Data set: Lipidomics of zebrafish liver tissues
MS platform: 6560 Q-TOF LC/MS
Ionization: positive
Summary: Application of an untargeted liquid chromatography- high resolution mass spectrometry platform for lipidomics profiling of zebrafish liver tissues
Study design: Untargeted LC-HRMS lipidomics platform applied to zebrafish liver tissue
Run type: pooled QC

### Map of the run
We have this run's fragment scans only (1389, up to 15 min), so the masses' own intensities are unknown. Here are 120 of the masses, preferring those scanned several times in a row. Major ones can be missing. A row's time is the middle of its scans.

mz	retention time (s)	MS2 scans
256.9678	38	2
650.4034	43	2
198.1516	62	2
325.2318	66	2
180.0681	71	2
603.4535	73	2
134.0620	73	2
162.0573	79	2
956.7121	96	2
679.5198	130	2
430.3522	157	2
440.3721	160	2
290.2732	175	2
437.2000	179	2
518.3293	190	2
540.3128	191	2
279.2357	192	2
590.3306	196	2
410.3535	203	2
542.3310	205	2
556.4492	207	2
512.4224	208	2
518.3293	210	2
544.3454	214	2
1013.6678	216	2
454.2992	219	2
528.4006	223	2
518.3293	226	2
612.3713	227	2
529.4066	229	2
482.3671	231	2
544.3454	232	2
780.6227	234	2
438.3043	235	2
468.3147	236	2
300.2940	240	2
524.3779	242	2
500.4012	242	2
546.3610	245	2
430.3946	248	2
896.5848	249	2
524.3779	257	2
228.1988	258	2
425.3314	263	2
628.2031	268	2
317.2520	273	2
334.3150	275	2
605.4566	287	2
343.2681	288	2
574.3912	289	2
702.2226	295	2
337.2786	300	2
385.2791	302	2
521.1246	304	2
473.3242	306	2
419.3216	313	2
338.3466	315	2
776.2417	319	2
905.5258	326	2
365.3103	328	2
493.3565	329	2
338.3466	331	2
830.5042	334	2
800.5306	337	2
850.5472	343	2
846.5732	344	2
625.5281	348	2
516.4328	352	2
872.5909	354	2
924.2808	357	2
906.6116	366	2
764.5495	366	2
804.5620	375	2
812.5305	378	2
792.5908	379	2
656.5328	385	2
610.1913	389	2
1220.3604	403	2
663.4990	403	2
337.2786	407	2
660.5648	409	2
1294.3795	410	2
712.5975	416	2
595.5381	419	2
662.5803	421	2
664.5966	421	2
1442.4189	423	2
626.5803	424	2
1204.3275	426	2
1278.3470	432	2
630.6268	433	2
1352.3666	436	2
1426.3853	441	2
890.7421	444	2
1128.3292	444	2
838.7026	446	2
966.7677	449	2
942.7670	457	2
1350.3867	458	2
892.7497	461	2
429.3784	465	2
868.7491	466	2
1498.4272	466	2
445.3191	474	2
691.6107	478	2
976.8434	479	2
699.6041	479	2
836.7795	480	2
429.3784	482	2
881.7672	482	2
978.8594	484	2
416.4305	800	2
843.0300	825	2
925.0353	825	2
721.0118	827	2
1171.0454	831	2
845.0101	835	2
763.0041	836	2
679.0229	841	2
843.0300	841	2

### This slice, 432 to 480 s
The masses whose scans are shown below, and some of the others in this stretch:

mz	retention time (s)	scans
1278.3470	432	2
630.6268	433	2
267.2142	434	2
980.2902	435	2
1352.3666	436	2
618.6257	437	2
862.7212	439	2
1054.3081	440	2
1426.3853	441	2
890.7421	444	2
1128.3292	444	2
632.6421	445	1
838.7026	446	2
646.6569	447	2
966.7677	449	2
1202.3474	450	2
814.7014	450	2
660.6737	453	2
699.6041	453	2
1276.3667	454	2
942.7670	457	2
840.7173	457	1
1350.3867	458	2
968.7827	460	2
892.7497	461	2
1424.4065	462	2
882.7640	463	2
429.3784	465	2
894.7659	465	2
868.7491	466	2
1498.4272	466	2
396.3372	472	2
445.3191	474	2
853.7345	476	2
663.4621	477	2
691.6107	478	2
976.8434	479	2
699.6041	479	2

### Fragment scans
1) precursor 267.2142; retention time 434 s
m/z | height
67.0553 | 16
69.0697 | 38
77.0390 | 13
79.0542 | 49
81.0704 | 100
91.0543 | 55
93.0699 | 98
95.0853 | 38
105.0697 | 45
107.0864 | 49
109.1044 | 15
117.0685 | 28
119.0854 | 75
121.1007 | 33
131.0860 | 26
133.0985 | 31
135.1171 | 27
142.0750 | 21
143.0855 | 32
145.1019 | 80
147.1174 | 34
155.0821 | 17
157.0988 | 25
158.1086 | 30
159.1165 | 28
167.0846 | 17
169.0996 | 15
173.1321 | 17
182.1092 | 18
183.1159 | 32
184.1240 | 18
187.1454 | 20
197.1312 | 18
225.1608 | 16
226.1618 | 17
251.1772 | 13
The ion is C20H27+. (p = 1.00).
Annotated peaks:
69.0697 C5H9+
77.0390 C6H5+
79.0542 C6H7+
81.0704 C6H9+
91.0543 C7H7+
93.0699 C7H9+
95.0853 C7H11+
105.0697 C8H9+
107.0864 C8H11+
119.0854 C9H11+
121.1007 C9H13+
131.0860 C10H11+
135.1171 C10H15+
143.0855 C11H11+
145.1019 C11H13+
147.1174 C11H15+
158.1086 C12H14+•
159.1165 C12H15+
167.0846 C13H11+
173.1321 C13H17+ (loss of C7H10)
182.1092 C14H14+•
183.1159 C14H15+ (loss of C6H12)
184.1240 C14H16+•
197.1312 C15H17+ (loss of C5H10)

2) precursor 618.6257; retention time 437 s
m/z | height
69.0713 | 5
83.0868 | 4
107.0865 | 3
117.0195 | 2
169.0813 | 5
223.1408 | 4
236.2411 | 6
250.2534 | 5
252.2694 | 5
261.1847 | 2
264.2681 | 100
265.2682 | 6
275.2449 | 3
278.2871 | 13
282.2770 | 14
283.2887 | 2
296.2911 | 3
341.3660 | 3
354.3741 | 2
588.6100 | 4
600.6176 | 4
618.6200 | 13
Level 3: Cer 18:1;O2/23:0 | C41H81NO3 | [M+H-H2O]+. Double-bond positions are not determined.
Annotated peaks:
250.2534 C17H32N+
252.2694 C17H34N+
264.2681 C18H34N+
282.2770 C18H36NO+
588.6100 C40H78NO+ (loss of CH2O)
618.6200 C41H80NO2+ precursor

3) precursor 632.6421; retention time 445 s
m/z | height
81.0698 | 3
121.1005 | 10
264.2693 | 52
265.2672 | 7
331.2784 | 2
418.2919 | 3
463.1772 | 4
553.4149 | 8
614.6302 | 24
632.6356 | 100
The fragments point to ceramide: Cer 18:1;O2/24:0, C42H83NO3, [M+H-H2O]+. Double-bond positions are not determined.
Annotated peaks:
81.0698 C6H9+
121.1005 C9H13+
264.2693 C18H34N+
632.6356 C42H82NO2+ precursor

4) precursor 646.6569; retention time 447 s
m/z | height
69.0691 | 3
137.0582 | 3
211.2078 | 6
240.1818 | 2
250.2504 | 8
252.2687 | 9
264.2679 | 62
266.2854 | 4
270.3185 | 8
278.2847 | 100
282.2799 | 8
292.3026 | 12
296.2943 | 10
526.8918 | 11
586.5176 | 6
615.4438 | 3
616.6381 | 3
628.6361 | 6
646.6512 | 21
Lipid: Cer 43:1;O2 (C43H85NO3, [M+H-H2O]+).
Annotated peaks:
252.2687 C17H34N+
264.2679 C18H34N+
266.2854 C18H36N+
278.2847 C19H36N+
282.2799 C18H36NO+
296.2943 C19H38NO+
628.6361 C43H82NO+ (loss of H2O)
646.6512 C43H84NO2+ precursor

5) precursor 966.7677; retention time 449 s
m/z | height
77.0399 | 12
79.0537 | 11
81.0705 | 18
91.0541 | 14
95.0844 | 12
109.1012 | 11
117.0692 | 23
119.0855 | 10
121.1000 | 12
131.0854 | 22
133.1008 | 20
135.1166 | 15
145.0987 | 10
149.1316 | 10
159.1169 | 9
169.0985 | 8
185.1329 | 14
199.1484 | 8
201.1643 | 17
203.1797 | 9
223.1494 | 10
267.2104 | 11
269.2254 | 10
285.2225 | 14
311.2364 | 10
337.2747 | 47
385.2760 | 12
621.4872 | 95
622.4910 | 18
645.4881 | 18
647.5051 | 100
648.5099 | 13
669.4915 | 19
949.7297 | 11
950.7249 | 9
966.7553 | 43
Level 3: TG 60:13 | C63H96O6 | [M+NH4]+. Only the total of carbons and double bonds is known.
Annotated peaks:
79.0537 C6H7+
81.0705 C6H9+
91.0541 C7H7+
95.0844 C7H11+
109.1012 C8H13+
117.0692 C9H9+
119.0855 C9H11+
121.1000 C9H13+
131.0854 C10H11+
133.1008 C10H13+
135.1166 C10H15+
149.1316 C11H17+
159.1169 C12H15+
185.1329 C14H17+
199.1484 C15H19+
201.1643 C15H21+
203.1797 C15H23+
267.2104 C20H27+
269.2254 C20H29+
285.2225 C20H29O+
311.2364 C22H31O+
337.2747 C21H37O3+
385.2760 C28H35N+•
621.4872 C41H65O4+
645.4881 C43H65O4+
647.5051 C43H67O4+
669.4915 C45H65O4+
949.7297 C63H97O6+ (loss of NH3)
950.7249 C62H96NO6+ (loss of CH4)
966.7553 C63H100NO6+ precursor

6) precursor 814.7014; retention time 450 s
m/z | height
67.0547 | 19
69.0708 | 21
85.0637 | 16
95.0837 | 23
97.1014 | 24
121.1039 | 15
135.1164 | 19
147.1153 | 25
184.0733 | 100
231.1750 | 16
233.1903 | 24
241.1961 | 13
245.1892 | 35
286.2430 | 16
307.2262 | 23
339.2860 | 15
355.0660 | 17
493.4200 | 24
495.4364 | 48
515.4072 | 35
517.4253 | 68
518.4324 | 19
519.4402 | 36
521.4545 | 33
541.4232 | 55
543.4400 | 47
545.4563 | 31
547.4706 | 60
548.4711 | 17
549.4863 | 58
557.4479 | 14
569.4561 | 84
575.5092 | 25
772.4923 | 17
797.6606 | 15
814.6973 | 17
Precursor ion composition C51H92NO6+; no structure assigned.
Annotated peaks:
67.0547 C5H7+
69.0708 C5H9+
85.0637 C5H9O+
97.1014 C7H13+
135.1164 C10H15+
231.1750 C16H23O+
233.1903 C16H25O+
241.1961 C18H25+
245.1892 C17H25O+
307.2262 C19H31O3+
515.4072 C33H55O4+
517.4253 C33H57O4+
518.4324 C33H58O4+•
519.4402 C33H59O4+
521.4545 C33H61O4+
541.4232 C35H57O4+
543.4400 C35H59O4+
545.4563 C35H61O4+
547.4706 C35H63O4+
549.4863 C35H65O4+
569.4561 C37H61O4+
797.6606 C51H89O6+ (loss of NH3)
814.6973 C51H92NO6+ precursor

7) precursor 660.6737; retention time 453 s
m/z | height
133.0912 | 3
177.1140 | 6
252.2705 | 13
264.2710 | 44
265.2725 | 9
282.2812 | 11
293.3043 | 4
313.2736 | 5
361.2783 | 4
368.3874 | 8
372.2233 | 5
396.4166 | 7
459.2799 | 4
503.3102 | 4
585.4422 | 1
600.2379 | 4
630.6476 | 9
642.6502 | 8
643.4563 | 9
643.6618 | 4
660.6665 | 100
Best ion formula, uncertain: C44H86NO2+. A better scan would help confirm this.

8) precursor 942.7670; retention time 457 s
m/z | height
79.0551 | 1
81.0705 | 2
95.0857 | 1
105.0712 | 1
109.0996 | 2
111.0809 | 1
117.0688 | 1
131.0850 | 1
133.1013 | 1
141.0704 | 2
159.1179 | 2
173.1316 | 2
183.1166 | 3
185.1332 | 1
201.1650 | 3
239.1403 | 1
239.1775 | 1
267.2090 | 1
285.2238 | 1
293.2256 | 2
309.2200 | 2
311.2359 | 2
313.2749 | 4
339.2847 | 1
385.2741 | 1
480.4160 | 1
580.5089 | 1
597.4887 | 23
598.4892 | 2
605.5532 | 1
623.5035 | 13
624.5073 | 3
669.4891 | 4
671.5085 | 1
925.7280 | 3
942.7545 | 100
Lipid: TG 58:11 (C61H96O6, [M+NH4]+).
Annotated peaks:
81.0705 C6H9+
95.0857 C7H11+
111.0809 C7H11O+
117.0688 C9H9+
131.0850 C10H11+
133.1013 C10H13+
141.0704 C11H9+
173.1316 C13H17+
183.1166 C14H15+
185.1332 C14H17+
267.2090 C20H27+
293.2256 C22H29+
309.2200 C22H29O+
311.2359 C22H31O+
313.2749 C19H37O3+
580.5089 C39H66NO2+
597.4887 C39H65O4+
623.5035 C41H67O4+
669.4891 C45H65O4+
925.7280 C61H97O6+ (loss of NH3)
942.7545 C61H100NO6+ precursor

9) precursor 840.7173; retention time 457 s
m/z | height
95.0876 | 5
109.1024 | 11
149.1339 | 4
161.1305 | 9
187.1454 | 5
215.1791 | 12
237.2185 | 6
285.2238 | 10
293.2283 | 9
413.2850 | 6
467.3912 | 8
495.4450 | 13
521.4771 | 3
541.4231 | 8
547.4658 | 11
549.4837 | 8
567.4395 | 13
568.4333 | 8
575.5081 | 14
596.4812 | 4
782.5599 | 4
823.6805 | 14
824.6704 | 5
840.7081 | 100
The ion is C53H94NO6+. (p = 0.98).
Annotated peaks:
215.1791 C16H23+
413.2850 C30H37O+
495.4450 C34H57NO+•
541.4231 C35H57O4+
549.4837 C35H65O4+
567.4395 C37H59O4+
568.4333 C36H58NO4+
596.4812 C39H64O4+•
823.6805 C53H91O6+ (loss of NH3)
824.6704 C52H90NO6+ (loss of CH4)
840.7081 C53H94NO6+ precursor

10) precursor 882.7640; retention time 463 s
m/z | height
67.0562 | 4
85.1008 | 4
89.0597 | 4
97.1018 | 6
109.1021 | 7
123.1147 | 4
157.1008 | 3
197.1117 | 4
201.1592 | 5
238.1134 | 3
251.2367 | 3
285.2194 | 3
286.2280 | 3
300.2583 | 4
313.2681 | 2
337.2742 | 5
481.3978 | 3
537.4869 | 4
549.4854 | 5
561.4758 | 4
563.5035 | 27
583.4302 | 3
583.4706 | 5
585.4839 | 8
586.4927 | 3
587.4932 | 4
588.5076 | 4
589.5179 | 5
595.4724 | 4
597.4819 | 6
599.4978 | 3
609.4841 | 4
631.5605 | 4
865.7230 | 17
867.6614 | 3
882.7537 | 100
Level 3: TG 53:6 | C56H96O6 | [M+NH4]+.
Annotated peaks:
85.1008 C6H13+
97.1018 C7H13+
109.1021 C8H13+
157.1008 C12H13+
251.2367 C17H31O+
285.2194 C20H29O+
286.2280 C20H30O+•
337.2742 C21H37O3+
537.4869 C34H65O4+
549.4854 C35H65O4+
561.4758 C35H63NO4+•
563.5035 C36H67O4+
583.4706 C38H63O4+
585.4839 C38H65O4+
586.4927 C38H66O4+•
587.4932 C37H65NO4+•
588.5076 C38H68O4+•
589.5179 C38H69O4+
595.4724 C39H63O4+
609.4841 C40H65O4+
865.7230 C56H97O6+ (loss of NH3)
882.7537 C56H100NO6+ precursor

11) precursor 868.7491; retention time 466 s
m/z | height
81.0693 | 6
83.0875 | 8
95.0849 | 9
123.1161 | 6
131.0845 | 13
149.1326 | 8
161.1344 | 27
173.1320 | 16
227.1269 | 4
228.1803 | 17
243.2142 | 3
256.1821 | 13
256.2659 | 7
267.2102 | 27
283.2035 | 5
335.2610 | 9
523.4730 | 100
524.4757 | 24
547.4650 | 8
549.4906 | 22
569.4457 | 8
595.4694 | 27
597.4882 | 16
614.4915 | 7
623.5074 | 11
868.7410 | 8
The ion is C55H98NO6+. (p = 0.93). Likely class: Glycerolipids.
Annotated peaks:
81.0693 C6H9+
95.0849 C7H11+
123.1161 C9H15+
131.0845 C10H11+
149.1326 C11H17+
173.1320 C13H17+
256.1821 C18H24O+•
267.2102 C20H27+
283.2035 C20H27O+
523.4730 C33H63O4+
595.4694 C39H63O4+
597.4882 C39H65O4+
623.5074 C37H69NO6+•
868.7410 C55H98NO6+ precursor

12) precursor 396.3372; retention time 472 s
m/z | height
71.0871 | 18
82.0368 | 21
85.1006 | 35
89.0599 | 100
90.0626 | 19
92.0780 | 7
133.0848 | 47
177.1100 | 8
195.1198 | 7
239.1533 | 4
[M+NH4]+ of C20H42O6; a weak lead is 2-[2-[2-[2-(2-decoxyethoxy)ethoxy]ethoxy]ethoxy]ethanol, CCCCCCCCCCOCCOCCOCCOCCOCCO or something close to it. A better scan would help confirm this. (p = 0.52).
Annotated peaks:
85.1006 C6H13+
89.0599 C4H9O2+
133.0848 C6H13O3+

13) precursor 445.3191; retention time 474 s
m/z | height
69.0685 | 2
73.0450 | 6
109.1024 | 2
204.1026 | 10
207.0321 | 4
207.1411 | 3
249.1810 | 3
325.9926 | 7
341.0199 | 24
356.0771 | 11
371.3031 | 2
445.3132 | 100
Reads as siloxane background ion. A better scan would help confirm this. (p = 0.93)

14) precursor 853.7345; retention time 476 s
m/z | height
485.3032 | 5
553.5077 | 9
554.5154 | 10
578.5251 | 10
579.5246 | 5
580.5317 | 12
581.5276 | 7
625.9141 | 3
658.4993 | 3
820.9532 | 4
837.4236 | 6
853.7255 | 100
Best ion formula, uncertain: C55H97O6+.

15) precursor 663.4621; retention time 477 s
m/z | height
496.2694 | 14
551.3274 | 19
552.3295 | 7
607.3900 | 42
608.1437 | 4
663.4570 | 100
[M+H]+ of C42H63O4P; best candidate, uncertain: Tris(2,4-di-tert-butylphenyl)phosphate, CC(C)(C)c1ccc(OP(=O)(Oc2ccc(C(C)(C)C)cc2C(C)(C)C)Oc2ccc(C(C)(C)C)cc2C(C)(C)C)c(C(C)(C)C)c1. (p = 0.58). Likely class: Organic phosphoric acids and derivatives.
Candidates for C42H63O4P [M+H]+, with the chance of each:
0.58 Tris(2,4-di-tert-butylphenyl)phosphate, CC(C)(C)c1ccc(OP(=O)(Oc2ccc(C(C)(C)C)cc2C(C)(C)C)Oc2ccc(C(C)(C)C)cc2C(C)(C)C)c(C(C)(C)C)c1
0.42 other
Annotated peaks:
551.3274 C34H48O4P+
607.3900 C38H56O4P+ (loss of C4H8)
663.4570 C42H64O4P+ precursor

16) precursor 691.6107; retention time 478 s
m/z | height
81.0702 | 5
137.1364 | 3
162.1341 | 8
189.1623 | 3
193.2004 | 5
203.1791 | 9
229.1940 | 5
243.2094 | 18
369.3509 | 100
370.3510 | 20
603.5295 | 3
Likely the lipid CE 20:3;O (C47H78O3, [M+H]+). (p = 0.82).
Annotated peaks:
81.0702 C6H9+
203.1791 C15H23+
229.1940 C17H25+
243.2094 C18H27+
369.3509 C27H45+

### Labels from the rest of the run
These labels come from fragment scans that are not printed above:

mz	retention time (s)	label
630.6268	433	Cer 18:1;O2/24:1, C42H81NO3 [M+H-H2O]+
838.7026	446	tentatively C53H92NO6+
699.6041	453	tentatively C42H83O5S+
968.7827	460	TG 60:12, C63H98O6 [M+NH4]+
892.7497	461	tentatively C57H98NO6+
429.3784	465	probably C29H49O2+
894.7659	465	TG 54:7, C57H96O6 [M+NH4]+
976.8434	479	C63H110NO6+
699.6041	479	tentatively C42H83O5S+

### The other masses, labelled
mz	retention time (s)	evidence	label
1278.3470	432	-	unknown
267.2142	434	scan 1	C20H27+
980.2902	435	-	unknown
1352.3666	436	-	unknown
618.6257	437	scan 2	Cer 18:1;O2/23:0, C41H81NO3 [M+H-H2O]+
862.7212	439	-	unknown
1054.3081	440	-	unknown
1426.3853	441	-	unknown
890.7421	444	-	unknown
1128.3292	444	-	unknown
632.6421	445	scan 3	Cer 18:1;O2/24:0, C42H83NO3 [M+H-H2O]+
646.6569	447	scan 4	Cer 43:1;O2, C43H85NO3 [M+H-H2O]+
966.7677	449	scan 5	TG 60:13, C63H96O6 [M+NH4]+
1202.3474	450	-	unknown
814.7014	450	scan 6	C51H92NO6+
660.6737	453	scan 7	tentatively C44H86NO2+
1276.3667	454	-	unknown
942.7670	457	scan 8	TG 58:11, C61H96O6 [M+NH4]+
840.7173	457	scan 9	C53H94NO6+
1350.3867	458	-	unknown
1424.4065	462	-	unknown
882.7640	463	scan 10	TG 53:6, C56H96O6 [M+NH4]+
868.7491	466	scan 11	C55H98NO6+
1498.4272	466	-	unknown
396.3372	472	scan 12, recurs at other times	tentatively 2-[2-[2-[2-(2-decoxyethoxy)ethoxy]ethoxy]ethoxy]ethanol or an isomer, C20H42O6 [M+NH4]+, usually a lab contaminant (perhaps background, or a peak's tail)
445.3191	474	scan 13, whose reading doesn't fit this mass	unknown
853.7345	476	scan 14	tentatively C55H97O6+
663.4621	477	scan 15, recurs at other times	tentatively Tris(2,4-di-tert-butylphenyl)phosphate, C42H63O4P [M+H]+, usually a lab contaminant (perhaps background, or a peak's tail)
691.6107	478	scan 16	likely CE 20:3;O, C47H78O3 [M+H]+